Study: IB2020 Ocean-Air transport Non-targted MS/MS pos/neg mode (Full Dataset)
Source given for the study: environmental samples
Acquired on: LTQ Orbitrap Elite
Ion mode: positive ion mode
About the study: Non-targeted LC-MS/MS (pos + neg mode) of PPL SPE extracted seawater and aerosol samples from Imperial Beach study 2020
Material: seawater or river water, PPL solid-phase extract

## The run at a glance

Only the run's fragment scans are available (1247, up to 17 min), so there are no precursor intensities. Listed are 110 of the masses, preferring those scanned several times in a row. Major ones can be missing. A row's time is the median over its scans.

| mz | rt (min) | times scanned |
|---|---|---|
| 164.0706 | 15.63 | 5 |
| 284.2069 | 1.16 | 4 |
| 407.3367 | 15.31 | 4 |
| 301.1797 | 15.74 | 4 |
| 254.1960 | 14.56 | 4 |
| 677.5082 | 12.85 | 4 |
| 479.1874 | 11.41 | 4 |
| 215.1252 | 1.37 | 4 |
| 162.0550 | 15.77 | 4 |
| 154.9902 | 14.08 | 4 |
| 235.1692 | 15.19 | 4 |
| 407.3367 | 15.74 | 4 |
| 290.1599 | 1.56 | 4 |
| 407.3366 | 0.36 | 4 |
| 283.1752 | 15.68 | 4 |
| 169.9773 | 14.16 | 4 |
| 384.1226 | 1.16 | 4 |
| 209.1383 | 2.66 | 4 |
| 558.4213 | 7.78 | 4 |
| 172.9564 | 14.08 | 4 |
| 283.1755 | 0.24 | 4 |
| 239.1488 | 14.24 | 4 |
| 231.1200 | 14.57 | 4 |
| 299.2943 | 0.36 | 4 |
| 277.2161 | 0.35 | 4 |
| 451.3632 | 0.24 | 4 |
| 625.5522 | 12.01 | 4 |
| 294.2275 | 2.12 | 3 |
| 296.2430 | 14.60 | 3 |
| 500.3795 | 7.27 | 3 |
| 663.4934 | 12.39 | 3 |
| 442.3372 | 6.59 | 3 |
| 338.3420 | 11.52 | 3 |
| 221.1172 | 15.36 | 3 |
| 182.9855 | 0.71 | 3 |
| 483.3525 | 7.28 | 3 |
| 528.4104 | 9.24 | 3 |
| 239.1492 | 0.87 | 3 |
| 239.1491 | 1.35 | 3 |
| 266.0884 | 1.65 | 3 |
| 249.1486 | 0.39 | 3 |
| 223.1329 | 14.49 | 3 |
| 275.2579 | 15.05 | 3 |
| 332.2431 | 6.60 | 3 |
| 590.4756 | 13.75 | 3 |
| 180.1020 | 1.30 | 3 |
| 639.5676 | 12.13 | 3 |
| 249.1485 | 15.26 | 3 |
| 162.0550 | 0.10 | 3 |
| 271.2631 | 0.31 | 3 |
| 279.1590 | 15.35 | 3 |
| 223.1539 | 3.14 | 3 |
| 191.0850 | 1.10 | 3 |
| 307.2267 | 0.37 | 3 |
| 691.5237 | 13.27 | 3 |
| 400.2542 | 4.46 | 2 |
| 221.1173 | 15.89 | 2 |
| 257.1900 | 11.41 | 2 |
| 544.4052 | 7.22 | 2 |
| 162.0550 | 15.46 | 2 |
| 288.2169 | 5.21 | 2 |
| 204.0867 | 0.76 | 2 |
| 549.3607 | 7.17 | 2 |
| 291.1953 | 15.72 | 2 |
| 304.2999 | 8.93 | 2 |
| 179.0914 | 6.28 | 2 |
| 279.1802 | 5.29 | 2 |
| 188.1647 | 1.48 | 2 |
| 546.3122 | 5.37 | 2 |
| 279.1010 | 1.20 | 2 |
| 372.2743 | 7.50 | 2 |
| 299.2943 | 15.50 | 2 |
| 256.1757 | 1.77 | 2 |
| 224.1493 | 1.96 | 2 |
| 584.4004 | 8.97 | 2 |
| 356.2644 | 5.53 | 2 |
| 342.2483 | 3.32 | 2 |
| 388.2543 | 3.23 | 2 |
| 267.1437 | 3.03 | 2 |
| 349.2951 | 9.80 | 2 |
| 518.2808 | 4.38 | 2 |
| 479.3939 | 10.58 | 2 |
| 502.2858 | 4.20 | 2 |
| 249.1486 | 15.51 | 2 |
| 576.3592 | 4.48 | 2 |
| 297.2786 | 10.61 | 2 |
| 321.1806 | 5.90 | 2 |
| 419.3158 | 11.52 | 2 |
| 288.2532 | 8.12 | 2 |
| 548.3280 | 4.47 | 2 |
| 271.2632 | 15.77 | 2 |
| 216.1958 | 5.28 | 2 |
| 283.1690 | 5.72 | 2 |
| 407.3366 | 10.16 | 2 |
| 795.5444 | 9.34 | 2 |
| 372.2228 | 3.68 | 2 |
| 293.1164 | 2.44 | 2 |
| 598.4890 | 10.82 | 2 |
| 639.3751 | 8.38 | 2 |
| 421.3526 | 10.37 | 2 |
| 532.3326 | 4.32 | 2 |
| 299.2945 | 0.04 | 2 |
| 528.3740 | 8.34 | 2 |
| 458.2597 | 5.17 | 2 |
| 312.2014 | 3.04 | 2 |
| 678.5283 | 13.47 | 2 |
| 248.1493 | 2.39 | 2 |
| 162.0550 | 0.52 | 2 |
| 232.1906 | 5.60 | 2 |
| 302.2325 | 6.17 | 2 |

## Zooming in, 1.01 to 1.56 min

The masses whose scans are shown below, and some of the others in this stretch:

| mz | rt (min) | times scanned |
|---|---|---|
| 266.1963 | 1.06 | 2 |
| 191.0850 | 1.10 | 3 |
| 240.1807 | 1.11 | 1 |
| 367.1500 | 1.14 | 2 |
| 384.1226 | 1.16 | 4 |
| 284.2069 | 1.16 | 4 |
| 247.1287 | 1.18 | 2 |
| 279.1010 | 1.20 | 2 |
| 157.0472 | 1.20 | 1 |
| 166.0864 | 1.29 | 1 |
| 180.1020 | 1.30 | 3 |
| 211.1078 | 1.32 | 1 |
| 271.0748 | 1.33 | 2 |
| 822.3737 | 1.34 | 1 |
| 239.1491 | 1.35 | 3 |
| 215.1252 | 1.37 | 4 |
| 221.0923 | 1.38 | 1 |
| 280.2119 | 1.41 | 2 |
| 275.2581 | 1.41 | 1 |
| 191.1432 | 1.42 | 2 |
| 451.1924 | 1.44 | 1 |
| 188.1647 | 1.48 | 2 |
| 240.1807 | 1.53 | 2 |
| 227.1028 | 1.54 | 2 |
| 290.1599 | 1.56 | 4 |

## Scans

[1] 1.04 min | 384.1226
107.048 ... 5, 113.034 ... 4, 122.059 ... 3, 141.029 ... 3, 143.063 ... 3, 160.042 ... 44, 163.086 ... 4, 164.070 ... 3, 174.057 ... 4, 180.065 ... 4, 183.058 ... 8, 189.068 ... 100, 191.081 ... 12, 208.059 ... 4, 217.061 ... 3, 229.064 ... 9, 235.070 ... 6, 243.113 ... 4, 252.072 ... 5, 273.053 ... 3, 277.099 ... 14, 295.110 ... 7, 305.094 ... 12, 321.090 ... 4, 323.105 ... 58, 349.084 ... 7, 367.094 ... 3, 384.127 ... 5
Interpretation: Tentatively amoxicilloic acid, CC1(C)SC(C(NC(=O)C(N)c2ccc(O)cc2)C(=O)O)NC1C(=O)O or a related isomer (C16H21N3O6S, [M+H]+). Class: Carboxylic acids and derivatives.
Assigned peaks: 349.084 C16H17N2O5S+ (H2O + NH3 lost); 323.105 C15H19N2O4S+ (CH3NO2 lost); 321.090 C15H17N2O4S+ (CH5NO2 lost); 305.094 C15H17N2O3S+ (CH5NO3 lost); 295.110 C14H19N2O3S+ (C2H3NO3 lost); 277.099 C14H17N2O2S+ (C2H5NO4 lost); 243.113 C14H15N2O2+ (C2H7NO4S lost); 235.070 C11H11N2O4+ (C5H11NO2S lost); 229.064 C9H13N2O3S+ (C7H9NO3 lost); 208.059 C10H10NO4+ (C6H12N2O2S lost); 191.081 C10H11N2O2+ (C6H11NO4S lost); 183.058 C8H11N2OS+; 180.065 C9H10NO3+; 174.057 C7H12NO2S+; 160.042 C6H10NO2S+; 113.034 C4H5N2O2+; 107.048 C7H7O+

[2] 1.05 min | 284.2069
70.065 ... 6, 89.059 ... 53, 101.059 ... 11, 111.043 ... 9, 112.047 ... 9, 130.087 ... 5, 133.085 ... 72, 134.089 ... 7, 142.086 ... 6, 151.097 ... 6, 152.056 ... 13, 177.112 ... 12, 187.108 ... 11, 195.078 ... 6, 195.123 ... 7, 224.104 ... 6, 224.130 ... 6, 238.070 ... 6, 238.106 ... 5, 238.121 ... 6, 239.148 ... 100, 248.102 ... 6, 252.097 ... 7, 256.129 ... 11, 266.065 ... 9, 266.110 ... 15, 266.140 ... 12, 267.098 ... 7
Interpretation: Likely formula C12H26O6 ([M+NH4]+, ion C12H30NO6+). Class: Organooxygen compounds. A better scan would help confirm this.
Assigned peaks: 239.148 C10H23O6+ (C2H7N lost); 195.123 C8H19O5+ (C4H11NO lost); 133.085 C6H13O3+; 111.043 C6H7O2+; 101.059 C5H9O2+; 89.059 C4H9O2+
Ranked candidates for C12H26O6 [M+NH4]+: 3,6,9,12,15-Pentaoxaheptadecan-1-ol, CCOCCOCCOCCOCCOCCO: 0.49; not listed: 0.51

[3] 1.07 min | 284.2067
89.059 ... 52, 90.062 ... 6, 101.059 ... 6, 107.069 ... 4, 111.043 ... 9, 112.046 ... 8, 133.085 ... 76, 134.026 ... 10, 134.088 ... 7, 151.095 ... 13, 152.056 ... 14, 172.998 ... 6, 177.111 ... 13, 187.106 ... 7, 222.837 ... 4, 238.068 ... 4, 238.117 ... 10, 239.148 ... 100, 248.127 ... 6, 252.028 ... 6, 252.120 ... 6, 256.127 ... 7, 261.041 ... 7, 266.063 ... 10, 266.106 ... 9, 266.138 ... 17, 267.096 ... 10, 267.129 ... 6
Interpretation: Likely formula C12H26O6 ([M+NH4]+, ion C12H30NO6+). Class: Organooxygen compounds. A better scan would help confirm this.
Assigned peaks: 239.148 C10H23O6+ (C2H7N lost); 151.095 C6H15O4+ (C6H15NO2 lost); 133.085 C6H13O3+; 111.043 C6H7O2+; 107.069 C4H11O3+ (C8H19NO3 lost); 101.059 C5H9O2+; 89.059 C4H9O2+
Ranked candidates for C12H26O6 [M+NH4]+: 3,6,9,12,15-Pentaoxaheptadecan-1-ol, CCOCCOCCOCCOCCOCCO: 0.49; not listed: 0.51

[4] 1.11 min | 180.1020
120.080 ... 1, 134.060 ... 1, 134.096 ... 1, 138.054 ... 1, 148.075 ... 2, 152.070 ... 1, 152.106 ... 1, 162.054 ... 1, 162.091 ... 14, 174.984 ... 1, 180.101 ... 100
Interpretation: Ion formula C10H14NO2+; adduct and structure open.
Assigned peaks: 180.101 precursor; 162.091 C10H12NO+ (H2O lost); 152.106 C9H14NO+ (CO lost); 152.070 C8H10NO2+ (C2H4 lost); 148.075 C9H10NO+ (CH4O lost); 138.054 C7H8NO2+ (C3H6 lost); 134.096 C9H12N+ (CH2O2 lost); 134.060 C8H8NO+ (C2H6O lost); 120.080 C8H10N+ (C2H4O2 lost)

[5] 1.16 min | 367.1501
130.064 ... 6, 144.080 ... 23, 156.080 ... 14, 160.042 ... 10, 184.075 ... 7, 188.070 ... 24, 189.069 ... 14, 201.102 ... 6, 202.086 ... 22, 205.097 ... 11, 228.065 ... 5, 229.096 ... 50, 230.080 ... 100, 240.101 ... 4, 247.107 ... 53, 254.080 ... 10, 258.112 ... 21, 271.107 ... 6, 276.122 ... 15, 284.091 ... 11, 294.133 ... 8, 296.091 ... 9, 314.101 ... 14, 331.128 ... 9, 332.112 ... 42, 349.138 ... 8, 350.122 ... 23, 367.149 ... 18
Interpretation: Likely 1-beta-D-Glucopyranosyl-L-tryptophan, NC(Cc1cn(C2OC(CO)C(O)C(O)C2O)c2ccccc12)C(=O)O or a close isomer (C17H22N2O7, [M+H]+).
Assigned peaks: 367.149 precursor; 350.122 C17H20NO7+ (NH3 lost); 349.138 C17H21N2O6+ (H2O lost); 332.112 C17H18NO6+ (H2O + NH3 lost); 331.128 C17H19N2O5+ (2 H2O lost); 314.101 C17H16NO5+ (2 H2O + NH3 lost); 296.091 C17H14NO4+; 294.133 C15H20NO5+ (C2H3NO2 lost); 284.091 C16H14NO4+; 276.122 C15H18NO4+ (C2H5NO3 lost); 271.107 C15H15N2O3+; 258.112 C15H16NO3+ (C2H7NO4 lost); 254.080 C15H12NO3+; 247.107 C13H15N2O3+ (C4H8O4 lost); 230.080 C13H12NO3+ (C4H11NO4 lost); 229.096 C13H13N2O2+ (C4H10O5 lost); 205.097 C11H13N2O2+ (C6H10O5 lost); 202.086 C12H12NO2+ (C5H11NO5 lost); 201.102 C12H13N2O+ (C5H10O6 lost); 189.069 C15H9+; 188.070 C11H10NO2+ (C6H13NO5 lost); 184.075 C12H10NO+ (C5H13NO6 lost); 156.080 C11H10N+; 144.080 C10H10N+; 130.064 C9H8N+

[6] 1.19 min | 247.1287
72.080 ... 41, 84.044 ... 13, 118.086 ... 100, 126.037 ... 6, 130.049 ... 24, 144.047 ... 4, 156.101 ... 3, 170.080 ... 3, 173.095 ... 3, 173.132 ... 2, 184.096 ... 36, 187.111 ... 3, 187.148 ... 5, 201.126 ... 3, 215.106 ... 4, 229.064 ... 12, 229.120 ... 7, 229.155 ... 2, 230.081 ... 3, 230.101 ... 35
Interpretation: [M+H]+ of C10H18N2O5; best candidate, uncertain: gamma-glutamylvaline, CC(C)C(NC(=O)CCC(N)C(=O)O)C(=O)O. Class: Carboxylic acids and derivatives.
Assigned peaks: 230.101 C10H16NO5+ (NH3 lost); 184.096 C9H14NO3+ (CH5NO2 lost); 130.049 C5H8NO3+ (C5H11NO2 lost); 118.086 C5H12NO2+ (C5H7NO3 lost); 84.044 C4H6NO+ (C6H13NO4 lost); 72.080 C4H10N+ (C6H9NO5 lost)
Ranked candidates for C10H18N2O5 [M+H]+: gamma-glutamylvaline, CC(C)C(NC(=O)CCC(N)C(=O)O)C(=O)O: 0.68; 2-amino-5-[[(1S)-1-carboxybutyl]amino]-5-oxopentanoic acid, CCCC(NC(=O)CCC(N)C(=O)O)C(=O)O: 0.08; not listed: 0.24

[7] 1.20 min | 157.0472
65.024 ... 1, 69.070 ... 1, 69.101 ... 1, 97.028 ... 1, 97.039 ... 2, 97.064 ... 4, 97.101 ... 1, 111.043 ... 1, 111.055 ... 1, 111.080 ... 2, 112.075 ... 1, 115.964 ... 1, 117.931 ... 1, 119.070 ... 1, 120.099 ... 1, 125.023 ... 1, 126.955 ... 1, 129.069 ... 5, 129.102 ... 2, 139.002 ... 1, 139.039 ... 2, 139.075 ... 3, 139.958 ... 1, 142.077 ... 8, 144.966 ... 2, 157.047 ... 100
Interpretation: Low-mass fragments fit 111.055 C5H7N2O+, 111.043 C6H7O2+, 97.064 C6H9O+, 97.039 C4H5N2O+, 97.028 C5H5O2+, 69.070 C5H9+. No formula scored well. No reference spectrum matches.

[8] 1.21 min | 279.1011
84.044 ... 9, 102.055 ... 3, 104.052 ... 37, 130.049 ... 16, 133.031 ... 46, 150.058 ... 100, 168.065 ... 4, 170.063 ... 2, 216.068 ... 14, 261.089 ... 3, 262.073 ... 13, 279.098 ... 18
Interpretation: C10H18N2O5S, seen as [M+H]+. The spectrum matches gamma-Glutamylmethionine, CSCCC(N=C(O)CCC(N)C(=O)O)C(=O)O (MSI level 2). Compound class: Organic acids and derivatives / Carboxylic acids and derivatives.
Assigned peaks: 279.098 precursor; 262.073 C10H16NO5S+ (NH3 lost); 261.089 C10H17N2O4S+ (H2O lost); 216.068 C9H14NO3S+ (CH5NO2 lost); 170.063 C8H12NOS+ (C2H7NO4 lost); 168.065 C8H10NO3+; 150.058 C5H12NO2S+ (C5H7NO3 lost); 133.031 C5H9O2S+ (piece *C(CCSC)C(=O)O); 130.049 C5H8NO3+ (C5H11NO2S lost); 104.052 C4H10NS+ (C6H9NO5 lost); 102.055 C4H8NO2+ (piece *CCC(N)C(=O)O); 84.044 C4H6NO+ (C6H13NO4S lost)

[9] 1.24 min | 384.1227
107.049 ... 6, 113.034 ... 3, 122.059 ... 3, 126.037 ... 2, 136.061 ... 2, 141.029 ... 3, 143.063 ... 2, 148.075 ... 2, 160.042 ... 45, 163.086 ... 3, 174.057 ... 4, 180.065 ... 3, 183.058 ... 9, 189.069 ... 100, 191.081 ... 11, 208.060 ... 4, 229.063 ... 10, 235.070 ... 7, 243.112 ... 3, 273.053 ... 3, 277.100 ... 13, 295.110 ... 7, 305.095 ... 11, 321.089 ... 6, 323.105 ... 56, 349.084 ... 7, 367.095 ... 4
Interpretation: Tentatively amoxicilloic acid, CC1(C)SC(C(NC(=O)C(N)c2ccc(O)cc2)C(=O)O)NC1C(=O)O or a related isomer (C16H21N3O6S, [M+H]+).
Assigned peaks: 349.084 C16H17N2O5S+ (H2O + NH3 lost); 323.105 C15H19N2O4S+ (CH3NO2 lost); 321.089 C15H17N2O4S+ (CH5NO2 lost); 305.095 C15H17N2O3S+ (CH5NO3 lost); 295.110 C14H19N2O3S+ (C2H3NO3 lost); 277.100 C14H17N2O2S+ (C2H5NO4 lost); 235.070 C11H11N2O4+ (C5H11NO2S lost); 229.063 C9H13N2O3S+ (C7H9NO3 lost); 208.060 C10H10NO4+ (C6H12N2O2S lost); 191.081 C10H11N2O2+ (C6H11NO4S lost); 183.058 C8H11N2OS+; 160.042 C6H10NO2S+; 107.049 C7H7O+

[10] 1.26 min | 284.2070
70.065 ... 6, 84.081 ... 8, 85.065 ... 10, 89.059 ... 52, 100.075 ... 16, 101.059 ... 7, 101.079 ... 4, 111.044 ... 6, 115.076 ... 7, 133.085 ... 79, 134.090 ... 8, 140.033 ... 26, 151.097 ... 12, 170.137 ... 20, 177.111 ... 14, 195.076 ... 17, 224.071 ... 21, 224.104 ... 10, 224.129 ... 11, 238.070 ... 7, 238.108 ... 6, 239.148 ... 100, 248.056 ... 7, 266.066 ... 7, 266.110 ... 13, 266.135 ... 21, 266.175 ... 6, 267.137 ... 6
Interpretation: Likely formula C12H26O6 ([M+NH4]+, ion C12H30NO6+). Class: Organooxygen compounds. A better scan would help confirm this.
Assigned peaks: 239.148 C10H23O6+ (C2H7N lost); 151.097 C6H15O4+ (C6H15NO2 lost); 133.085 C6H13O3+; 115.076 C6H11O2+; 111.044 C6H7O2+; 101.059 C5H9O2+; 89.059 C4H9O2+; 85.065 C5H9O+
Ranked candidates for C12H26O6 [M+NH4]+: 3,6,9,12,15-Pentaoxaheptadecan-1-ol, CCOCCOCCOCCOCCOCCO: 0.49; not listed: 0.51

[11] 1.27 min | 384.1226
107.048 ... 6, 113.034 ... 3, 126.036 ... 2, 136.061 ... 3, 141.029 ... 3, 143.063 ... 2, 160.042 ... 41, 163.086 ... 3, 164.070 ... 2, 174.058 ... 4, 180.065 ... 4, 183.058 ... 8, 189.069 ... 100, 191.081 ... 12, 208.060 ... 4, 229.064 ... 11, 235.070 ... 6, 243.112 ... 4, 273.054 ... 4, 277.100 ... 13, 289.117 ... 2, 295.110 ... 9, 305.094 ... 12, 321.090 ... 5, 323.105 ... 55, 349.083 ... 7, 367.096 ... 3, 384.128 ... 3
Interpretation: Tentatively amoxicilloic acid, CC1(C)SC(C(NC(=O)C(N)c2ccc(O)cc2)C(=O)O)NC1C(=O)O or a related isomer (C16H21N3O6S, [M+H]+). Class: Carboxylic acids and derivatives.
Assigned peaks: 349.083 C16H17N2O5S+ (H2O + NH3 lost); 323.105 C15H19N2O4S+ (CH3NO2 lost); 321.090 C15H17N2O4S+ (CH5NO2 lost); 305.094 C15H17N2O3S+ (CH5NO3 lost); 295.110 C14H19N2O3S+ (C2H3NO3 lost); 277.100 C14H17N2O2S+ (C2H5NO4 lost); 243.112 C14H15N2O2+ (C2H7NO4S lost); 235.070 C11H11N2O4+ (C5H11NO2S lost); 229.064 C9H13N2O3S+ (C7H9NO3 lost); 208.060 C10H10NO4+ (C6H12N2O2S lost); 191.081 C10H11N2O2+ (C6H11NO4S lost); 183.058 C8H11N2OS+; 160.042 C6H10NO2S+; 107.048 C7H7O+

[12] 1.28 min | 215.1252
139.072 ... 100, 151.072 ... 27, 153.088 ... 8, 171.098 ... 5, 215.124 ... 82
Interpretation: Tentatively 2-N,4-N-bis(methoxymethyl)-1,3,5-triazine-2,4,6-triamine, COCNc1nc(N)nc(NCOC)n1 or a related isomer (C7H14N6O2, [M+H]+).

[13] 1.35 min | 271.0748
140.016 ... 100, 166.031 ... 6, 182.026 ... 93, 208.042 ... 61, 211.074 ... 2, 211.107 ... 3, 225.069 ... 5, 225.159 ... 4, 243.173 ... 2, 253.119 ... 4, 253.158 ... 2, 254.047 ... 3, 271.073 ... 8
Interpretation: Likely 3-(Cystein-S-yl)paracetamol, CC(=O)Nc1ccc(O)c(SCC(N)C(=O)O)c1 (C11H14N2O4S, [M+H]+). Class: Carboxylic acids and derivatives.
Assigned peaks: 271.073 precursor; 225.069 C10H13N2O2S+ (CH2O2 lost); 208.042 C10H10NO2S+ (CH5NO2 lost); 182.026 C8H8NO2S+ (piece *Sc1cc(NC(C)=O)ccc1O); 166.031 C8H8NOS+ (C3H7NO3 lost); 140.016 C6H6NOS+ (C5H9NO3 lost)
Ranked candidates for C11H14N2O4S [M+H]+: 3-(Cystein-S-yl)paracetamol, CC(=O)Nc1ccc(O)c(SCC(N)C(=O)O)c1: 0.75; not listed: 0.25

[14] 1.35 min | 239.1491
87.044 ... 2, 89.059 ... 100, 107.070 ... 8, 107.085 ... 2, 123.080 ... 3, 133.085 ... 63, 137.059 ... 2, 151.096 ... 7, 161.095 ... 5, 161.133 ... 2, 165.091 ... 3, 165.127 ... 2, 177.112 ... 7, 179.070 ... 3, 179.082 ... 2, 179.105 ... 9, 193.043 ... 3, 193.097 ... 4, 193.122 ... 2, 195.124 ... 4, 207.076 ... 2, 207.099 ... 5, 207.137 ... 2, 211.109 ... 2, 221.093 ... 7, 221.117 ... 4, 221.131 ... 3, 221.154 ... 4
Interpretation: Candidate ion formulas, none certain: C10H23O6+, score 0.74. Top candidate: [M+H]+ of C10H22O6. Assuming C10H23O6+: fragments: 177.112 C8H17O4+, 151.096 C6H15O4+, 133.085 C6H13O3+, 107.070 C4H11O3+, 89.059 C4H9O2+. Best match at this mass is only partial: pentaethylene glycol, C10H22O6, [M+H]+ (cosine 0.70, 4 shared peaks).

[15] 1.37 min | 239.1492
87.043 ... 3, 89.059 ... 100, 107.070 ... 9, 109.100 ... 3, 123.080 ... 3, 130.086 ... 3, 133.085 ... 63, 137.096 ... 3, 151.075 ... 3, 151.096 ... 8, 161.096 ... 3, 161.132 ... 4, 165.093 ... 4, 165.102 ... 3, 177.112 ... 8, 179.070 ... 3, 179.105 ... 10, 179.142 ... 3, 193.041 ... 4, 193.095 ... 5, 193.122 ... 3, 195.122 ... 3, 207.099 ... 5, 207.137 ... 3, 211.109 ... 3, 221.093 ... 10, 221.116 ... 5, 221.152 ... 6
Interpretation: Candidate ion formulas, none certain: C10H23O6+, score 0.80. Top candidate: [M+H]+ of C10H22O6. Assuming C10H23O6+: fragment formulas: 177.112 C8H17O4+, 151.096 C6H15O4+, 133.085 C6H13O3+, 107.070 C4H11O3+, 89.059 C4H9O2+. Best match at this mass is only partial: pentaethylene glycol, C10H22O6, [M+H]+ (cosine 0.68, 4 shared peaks).

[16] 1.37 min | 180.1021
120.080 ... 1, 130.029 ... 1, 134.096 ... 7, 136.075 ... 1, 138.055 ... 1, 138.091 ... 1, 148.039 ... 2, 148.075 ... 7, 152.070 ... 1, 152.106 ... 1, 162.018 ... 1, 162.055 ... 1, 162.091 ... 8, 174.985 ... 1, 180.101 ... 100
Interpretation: Likely formula C10H13NO2 ([M+H]+, ion C10H14NO2+).
Assigned peaks: 180.101 precursor; 162.091 C10H12NO+ (H2O lost); 152.106 C9H14NO+ (CO lost); 152.070 C8H10NO2+ (C2H4 lost); 148.075 C9H10NO+ (CH4O lost); 138.091 C8H12NO+ (C2H2O lost); 138.055 C7H8NO2+ (C3H6 lost); 136.075 C8H10NO+ (C2H4O lost); 134.096 C9H12N+ (CH2O2 lost); 120.080 C8H10N+ (C2H4O2 lost)
Ranked candidates for C10H13NO2 [M+H]+: N-Methylphenylalanine, CNC(Cc1ccccc1)C(=O)O: 0.06; fusaric acid, CCCCc1ccc(C(=O)O)nc1: 0.04; not listed: 0.90

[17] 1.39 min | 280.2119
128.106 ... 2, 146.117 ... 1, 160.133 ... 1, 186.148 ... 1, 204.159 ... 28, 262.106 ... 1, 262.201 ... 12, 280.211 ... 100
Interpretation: Likely formula C13H29NO5 ([M+H]+, ion C13H30NO5+).
Assigned peaks: 280.211 precursor; 262.201 C13H28NO4+ (H2O lost); 204.159 C10H22NO3+ (C3H8O2 lost); 186.148 C10H20NO2+; 128.106 C7H14NO+

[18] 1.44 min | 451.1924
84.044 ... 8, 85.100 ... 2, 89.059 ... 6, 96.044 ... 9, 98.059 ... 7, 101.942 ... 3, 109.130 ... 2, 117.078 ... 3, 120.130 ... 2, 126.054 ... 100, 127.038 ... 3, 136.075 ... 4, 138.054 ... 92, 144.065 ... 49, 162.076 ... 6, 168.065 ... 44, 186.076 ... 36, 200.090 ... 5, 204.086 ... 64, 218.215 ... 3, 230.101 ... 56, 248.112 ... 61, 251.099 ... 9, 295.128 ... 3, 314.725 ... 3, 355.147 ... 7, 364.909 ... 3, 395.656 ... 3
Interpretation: Ion formula probably C18H31N2O11+.
Assigned peaks: 248.112 C10H18NO6+; 230.101 C10H16NO5+; 204.086 C8H14NO5+; 186.076 C8H12NO4+; 168.065 C8H10NO3+; 162.076 C6H12NO4+; 144.065 C6H10NO3+; 138.054 C7H8NO2+; 136.075 C8H10NO+; 126.054 C6H8NO2+; 98.059 C5H8NO+; 96.044 C5H6NO+; 89.059 C4H9O2+; 84.044 C4H6NO+

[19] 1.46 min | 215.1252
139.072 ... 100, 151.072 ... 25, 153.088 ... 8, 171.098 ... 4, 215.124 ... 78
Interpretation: Tentatively 2-N,4-N-bis(methoxymethyl)-1,3,5-triazine-2,4,6-triamine, COCNc1nc(N)nc(NCOC)n1 or a related isomer (C7H14N6O2, [M+H]+).

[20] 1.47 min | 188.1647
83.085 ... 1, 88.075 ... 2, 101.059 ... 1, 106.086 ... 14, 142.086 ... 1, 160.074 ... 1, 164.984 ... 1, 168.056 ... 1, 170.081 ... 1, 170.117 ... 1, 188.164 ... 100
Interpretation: Likely formula C10H21NO2 ([M+H]+, ion C10H22NO2+).
Assigned peaks: 188.164 precursor; 106.086 C4H12NO2+ (C6H10 lost); 101.059 C5H9O2+ (C5H13N lost); 88.075 C4H10NO+ (C6H12O lost); 83.085 C6H11+ (C4H11NO2 lost)
Ranked candidates for C10H21NO2 [M+H]+: Cyclohexyldiethanolamine, OCCN(CCO)C1CCCCC1: 0.29; not listed: 0.71

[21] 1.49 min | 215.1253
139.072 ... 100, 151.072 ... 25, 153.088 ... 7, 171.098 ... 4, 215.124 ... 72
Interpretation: Tentatively 2-N,4-N-bis(methoxymethyl)-1,3,5-triazine-2,4,6-triamine, COCNc1nc(N)nc(NCOC)n1 or a related isomer (C7H14N6O2, [M+H]+).

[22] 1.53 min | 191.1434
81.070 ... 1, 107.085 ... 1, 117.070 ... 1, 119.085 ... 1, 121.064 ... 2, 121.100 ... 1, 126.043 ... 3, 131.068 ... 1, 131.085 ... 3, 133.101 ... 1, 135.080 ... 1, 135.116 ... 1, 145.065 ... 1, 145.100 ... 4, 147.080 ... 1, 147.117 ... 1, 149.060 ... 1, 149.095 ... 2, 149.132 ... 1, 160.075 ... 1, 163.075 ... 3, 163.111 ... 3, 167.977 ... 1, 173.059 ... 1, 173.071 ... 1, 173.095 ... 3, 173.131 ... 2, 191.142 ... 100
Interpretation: Ion formula C13H19O+; adduct and structure open.
Assigned peaks: 191.142 precursor; 173.131 C13H17+ (H2O lost); 163.111 C11H15O+ (C2H4 lost); 149.132 C11H17+ (C2H2O lost); 149.095 C10H13O+ (C3H6 lost); 147.117 C11H15+ (C2H4O lost); 147.080 C10H11O+ (C3H8 lost); 145.100 C11H13+ (C2H6O lost); 135.116 C10H15+ (C3H4O lost); 135.080 C9H11O+ (C4H8 lost); 133.101 C10H13+ (C3H6O lost); 131.085 C10H11+ (C3H8O lost); 121.100 C9H13+ (C4H6O lost); 121.064 C8H9O+ (C5H10 lost); 119.085 C9H11+ (C4H8O lost); 117.070 C9H9+ (C4H10O lost); 107.085 C8H11+ (C5H8O lost); 81.070 C6H9+ (C7H10O lost)
Ranked candidates for C13H18O [M+H]+: 4-[(E)-but-2-enylidene]-3,5,5-trimethylcyclohex-2-en-1-one, CC=CC=C1C(C)=CC(=O)CC1(C)C: 0.25; 7-(2-methylprop-2-enyl)-3,3a,4,6,7,7a-hexahydroinden-5-one, C=C(C)CC1CC(=O)CC2CC=CC21: 0.08; C=CC=CC1C(=C)CC(=O)CC1(C)C: 0.04; not listed: 0.63

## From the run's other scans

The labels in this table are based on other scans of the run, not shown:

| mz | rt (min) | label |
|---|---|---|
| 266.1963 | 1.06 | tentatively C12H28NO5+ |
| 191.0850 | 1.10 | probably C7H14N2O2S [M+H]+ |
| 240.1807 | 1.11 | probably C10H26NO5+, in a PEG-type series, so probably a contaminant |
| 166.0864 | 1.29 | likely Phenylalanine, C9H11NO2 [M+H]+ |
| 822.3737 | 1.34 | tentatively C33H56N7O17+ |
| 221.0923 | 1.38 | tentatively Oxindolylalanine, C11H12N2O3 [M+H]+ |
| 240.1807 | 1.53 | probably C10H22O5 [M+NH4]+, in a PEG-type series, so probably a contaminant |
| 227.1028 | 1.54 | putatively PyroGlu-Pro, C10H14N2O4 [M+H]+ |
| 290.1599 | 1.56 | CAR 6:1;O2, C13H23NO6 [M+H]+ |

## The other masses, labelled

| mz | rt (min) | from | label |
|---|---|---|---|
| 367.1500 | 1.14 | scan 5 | likely 1-beta-D-Glucopyranosyl-L-tryptophan or an isomer, C17H22N2O7 [M+H]+ |
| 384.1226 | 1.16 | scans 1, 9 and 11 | tentatively amoxicilloic acid or an isomer, C16H21N3O6S [M+H]+ |
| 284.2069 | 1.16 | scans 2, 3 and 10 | probably C12H26O6 [M+NH4]+, in a PEG-type series, so probably a contaminant |
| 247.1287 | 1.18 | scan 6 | tentatively gamma-glutamylvaline, C10H18N2O5 [M+H]+ |
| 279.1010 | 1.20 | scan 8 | putatively gamma-Glutamylmethionine, C10H18N2O5S [M+H]+ |
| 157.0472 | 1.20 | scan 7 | unlabelled |
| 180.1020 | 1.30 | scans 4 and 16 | probably C10H13NO2 [M+H]+ |
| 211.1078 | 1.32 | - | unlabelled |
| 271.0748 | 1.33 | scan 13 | likely 3-(Cystein-S-yl)paracetamol, C11H14N2O4S [M+H]+ |
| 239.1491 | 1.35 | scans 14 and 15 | unlabelled |
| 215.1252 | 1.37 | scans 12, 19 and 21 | tentatively 2-N,4-N-bis(methoxymethyl)-1,3,5-triazine-2,4,6-triamine or an isomer, C7H14N6O2 [M+H]+, usually a lab contaminant |
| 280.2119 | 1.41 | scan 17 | probably C13H29NO5 [M+H]+ |
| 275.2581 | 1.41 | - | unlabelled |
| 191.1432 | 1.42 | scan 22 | C13H19O+ |
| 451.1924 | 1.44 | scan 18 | tentatively C18H31N2O11+ |
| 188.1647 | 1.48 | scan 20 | probably C10H21NO2 [M+H]+ |